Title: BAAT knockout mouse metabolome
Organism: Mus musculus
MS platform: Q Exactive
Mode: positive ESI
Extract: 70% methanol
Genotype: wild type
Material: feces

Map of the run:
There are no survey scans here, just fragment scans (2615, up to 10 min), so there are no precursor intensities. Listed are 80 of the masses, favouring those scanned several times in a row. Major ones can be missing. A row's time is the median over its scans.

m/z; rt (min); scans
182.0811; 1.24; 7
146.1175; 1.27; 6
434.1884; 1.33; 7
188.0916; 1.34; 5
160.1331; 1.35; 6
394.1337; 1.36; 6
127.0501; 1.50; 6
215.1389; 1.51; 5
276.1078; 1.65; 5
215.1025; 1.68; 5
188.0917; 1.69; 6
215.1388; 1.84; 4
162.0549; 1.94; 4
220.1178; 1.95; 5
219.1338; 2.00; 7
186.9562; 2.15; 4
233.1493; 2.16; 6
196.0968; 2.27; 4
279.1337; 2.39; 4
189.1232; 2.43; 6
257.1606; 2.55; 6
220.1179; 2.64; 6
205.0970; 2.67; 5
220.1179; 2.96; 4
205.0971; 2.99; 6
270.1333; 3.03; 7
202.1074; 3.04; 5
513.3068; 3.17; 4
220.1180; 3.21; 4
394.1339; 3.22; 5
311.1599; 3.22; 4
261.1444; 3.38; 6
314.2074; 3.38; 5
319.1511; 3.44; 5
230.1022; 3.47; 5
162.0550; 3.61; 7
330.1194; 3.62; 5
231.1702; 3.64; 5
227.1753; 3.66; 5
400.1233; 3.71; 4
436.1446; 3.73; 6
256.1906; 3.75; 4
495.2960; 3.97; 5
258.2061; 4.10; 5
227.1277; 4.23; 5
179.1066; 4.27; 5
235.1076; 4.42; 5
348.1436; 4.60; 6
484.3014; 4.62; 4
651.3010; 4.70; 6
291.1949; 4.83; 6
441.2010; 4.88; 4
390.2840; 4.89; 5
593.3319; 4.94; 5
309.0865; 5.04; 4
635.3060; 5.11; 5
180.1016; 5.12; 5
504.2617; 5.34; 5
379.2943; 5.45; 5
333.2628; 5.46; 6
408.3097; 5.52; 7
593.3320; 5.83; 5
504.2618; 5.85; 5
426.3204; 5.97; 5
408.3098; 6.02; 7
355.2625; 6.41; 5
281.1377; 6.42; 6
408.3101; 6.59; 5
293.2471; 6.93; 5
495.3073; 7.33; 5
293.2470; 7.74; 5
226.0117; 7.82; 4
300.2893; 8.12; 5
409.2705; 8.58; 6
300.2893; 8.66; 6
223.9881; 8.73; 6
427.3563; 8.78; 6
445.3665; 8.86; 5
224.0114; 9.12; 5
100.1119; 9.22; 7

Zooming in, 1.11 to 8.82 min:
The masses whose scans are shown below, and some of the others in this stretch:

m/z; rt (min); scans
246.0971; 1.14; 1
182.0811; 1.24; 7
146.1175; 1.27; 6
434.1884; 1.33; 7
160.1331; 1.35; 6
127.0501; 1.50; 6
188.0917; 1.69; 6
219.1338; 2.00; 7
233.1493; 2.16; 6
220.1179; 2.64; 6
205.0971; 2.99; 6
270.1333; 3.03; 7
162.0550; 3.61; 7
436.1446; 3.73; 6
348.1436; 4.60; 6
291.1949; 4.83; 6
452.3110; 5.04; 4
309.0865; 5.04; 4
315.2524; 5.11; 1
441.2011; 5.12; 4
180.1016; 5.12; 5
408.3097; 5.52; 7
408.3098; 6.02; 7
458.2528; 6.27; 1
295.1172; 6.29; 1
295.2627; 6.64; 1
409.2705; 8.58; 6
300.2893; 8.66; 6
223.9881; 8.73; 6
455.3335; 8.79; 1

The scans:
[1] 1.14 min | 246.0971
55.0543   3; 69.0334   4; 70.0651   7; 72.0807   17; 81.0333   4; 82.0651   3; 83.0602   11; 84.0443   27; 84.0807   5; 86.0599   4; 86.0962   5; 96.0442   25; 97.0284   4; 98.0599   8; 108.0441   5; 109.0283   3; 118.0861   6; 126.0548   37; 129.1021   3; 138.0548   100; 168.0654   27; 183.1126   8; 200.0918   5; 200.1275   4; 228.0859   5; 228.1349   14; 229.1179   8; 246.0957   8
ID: Best ion formula, uncertain: C10H16NO6+.

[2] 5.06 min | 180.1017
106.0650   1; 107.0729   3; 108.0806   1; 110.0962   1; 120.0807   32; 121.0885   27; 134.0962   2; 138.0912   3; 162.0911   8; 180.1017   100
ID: Composition C10H14NO2+; not identified further. Likely class: Pyridines and derivatives. May be an in-source fragment.

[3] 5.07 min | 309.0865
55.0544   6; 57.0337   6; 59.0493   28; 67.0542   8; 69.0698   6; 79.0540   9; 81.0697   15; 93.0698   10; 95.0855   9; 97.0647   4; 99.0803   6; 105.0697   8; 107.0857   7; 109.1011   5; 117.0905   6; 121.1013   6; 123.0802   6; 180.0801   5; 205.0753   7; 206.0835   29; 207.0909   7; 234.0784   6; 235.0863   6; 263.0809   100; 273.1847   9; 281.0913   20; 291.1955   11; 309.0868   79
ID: Composition C17H13N2O4+; not identified further. Likely class: Harmala alkaloids.

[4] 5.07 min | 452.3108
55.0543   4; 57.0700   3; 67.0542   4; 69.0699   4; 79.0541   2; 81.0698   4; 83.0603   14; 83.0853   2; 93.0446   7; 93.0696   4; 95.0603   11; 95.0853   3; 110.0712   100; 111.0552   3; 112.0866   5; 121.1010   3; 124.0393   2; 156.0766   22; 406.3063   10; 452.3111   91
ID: Ion C24H42N3O5+, likely [M+H]+ of C24H41N3O5; structure open. Likely class: Carboxylic acids and derivatives.
Ranked candidates for C24H41N3O5 [M+H]+: O=C(O)CCCCCCCCCCCCCCCCC(=O)NC(Cc1cnc[nH]1)C(=O)O (in silico), p=0.09; O=C(CCCCCCCC1OC1CCCCCCCCO)NC(Cc1cnc[nH]1)C(=O)O (in silico), p=0.05; something else, p=0.86

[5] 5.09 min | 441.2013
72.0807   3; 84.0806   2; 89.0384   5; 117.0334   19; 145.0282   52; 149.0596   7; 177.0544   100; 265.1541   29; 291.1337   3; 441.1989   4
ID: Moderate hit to Diferuloyl putrescine, COc1cc(C=CC(=O)NCCCCNC(=O)C=Cc2ccc(O)c(OC)c2)ccc1O; C24H28N2O6 as [M+H]+. The formula is firmer than the structure. Compound class: Benzenoids > Phenols.

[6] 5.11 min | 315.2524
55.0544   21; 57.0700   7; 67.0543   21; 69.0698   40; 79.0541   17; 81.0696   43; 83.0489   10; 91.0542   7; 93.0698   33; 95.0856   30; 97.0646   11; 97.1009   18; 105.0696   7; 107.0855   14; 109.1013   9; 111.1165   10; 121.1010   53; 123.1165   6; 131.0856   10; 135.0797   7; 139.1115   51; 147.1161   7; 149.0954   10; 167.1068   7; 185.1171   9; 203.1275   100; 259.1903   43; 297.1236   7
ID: Level 2: Dibutyl sebacate | C18H34O4 | [M+H]+ | CCCCOC(=O)CCCCCCCCC(=O)OCCCC. Class: Fatty Acyls.

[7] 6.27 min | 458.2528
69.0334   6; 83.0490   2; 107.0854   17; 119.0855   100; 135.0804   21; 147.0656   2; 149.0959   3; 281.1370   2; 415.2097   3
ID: Assigned product ions: 135.0804 C9H11O+, 119.0855 C9H11+, 107.0854 C8H11+, 69.0334 C4H5O+. Formula C25H33N5O2 ([M+Na]+), rings plus double bonds: 12. No structure assigned.

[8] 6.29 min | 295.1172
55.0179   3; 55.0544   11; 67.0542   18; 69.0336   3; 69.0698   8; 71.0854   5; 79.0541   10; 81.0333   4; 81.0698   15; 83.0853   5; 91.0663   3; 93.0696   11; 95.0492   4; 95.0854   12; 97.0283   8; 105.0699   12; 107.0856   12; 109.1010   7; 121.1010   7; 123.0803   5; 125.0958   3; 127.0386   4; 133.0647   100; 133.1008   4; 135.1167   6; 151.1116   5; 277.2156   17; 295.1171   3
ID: Composition C15H19O6+; not identified further.

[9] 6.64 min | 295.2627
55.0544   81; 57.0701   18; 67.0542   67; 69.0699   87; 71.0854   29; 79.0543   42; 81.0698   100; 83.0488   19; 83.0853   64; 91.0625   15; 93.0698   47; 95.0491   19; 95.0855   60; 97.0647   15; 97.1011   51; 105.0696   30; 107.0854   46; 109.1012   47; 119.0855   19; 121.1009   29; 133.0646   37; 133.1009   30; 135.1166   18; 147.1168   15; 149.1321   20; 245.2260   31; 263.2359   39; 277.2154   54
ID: Composition C19H35O2+; not identified further. Likely class: Fatty Acyls.

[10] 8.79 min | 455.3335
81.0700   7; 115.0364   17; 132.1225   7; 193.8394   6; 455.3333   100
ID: Assigned product ions: 115.0364 C3H8NaO3+, 81.0700 C6H9+. Composition C24H48NaO6+; not identified further.
Ranked candidates for C24H48O6 [M+Na]+: 3-(2,3-Dihydroxypropoxy)-2-hydroxypropyl stearate, CCCCCCCCCCCCCCCCCC(=O)OCC(O)COCC(O)CO, p=0.11; Octadecyl D-glucoside, CCCCCCCCCCCCCCCCCCOC1OC(CO)C(O)C(O)C1O, p=0.05; something else, p=0.84

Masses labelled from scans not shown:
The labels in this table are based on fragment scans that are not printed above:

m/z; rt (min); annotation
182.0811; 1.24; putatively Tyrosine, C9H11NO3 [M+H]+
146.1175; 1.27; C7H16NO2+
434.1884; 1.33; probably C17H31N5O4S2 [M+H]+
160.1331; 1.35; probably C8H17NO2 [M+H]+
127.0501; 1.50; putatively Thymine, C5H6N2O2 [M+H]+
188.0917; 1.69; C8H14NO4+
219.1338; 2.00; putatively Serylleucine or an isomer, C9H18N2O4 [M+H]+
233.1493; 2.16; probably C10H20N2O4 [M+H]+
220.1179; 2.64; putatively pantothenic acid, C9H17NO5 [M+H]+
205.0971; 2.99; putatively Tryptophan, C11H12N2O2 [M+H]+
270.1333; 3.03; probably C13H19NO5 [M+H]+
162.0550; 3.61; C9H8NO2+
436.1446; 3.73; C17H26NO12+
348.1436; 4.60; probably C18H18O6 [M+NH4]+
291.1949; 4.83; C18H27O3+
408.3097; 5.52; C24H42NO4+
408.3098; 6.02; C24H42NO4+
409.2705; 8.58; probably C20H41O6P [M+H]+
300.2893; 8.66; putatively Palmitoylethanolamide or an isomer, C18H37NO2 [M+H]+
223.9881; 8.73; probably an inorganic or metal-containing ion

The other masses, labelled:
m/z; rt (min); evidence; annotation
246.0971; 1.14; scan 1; tentatively C10H16NO6+
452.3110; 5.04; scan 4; probably C24H41N3O5 [M+H]+
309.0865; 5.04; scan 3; C17H13N2O4+
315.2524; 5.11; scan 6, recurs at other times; putatively Dibutyl sebacate, C18H34O4 [M+H]+, usually a lab contaminant (perhaps background, or a peak's tail)
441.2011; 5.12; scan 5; tentatively Diferuloyl putrescine or an isomer, C24H28N2O6 [M+H]+
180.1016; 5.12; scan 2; C10H14NO2+
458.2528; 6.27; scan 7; probably C25H33N5O2 [M+Na]+
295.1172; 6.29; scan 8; C15H19O6+
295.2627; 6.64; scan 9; C19H35O2+
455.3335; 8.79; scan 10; C24H48NaO6+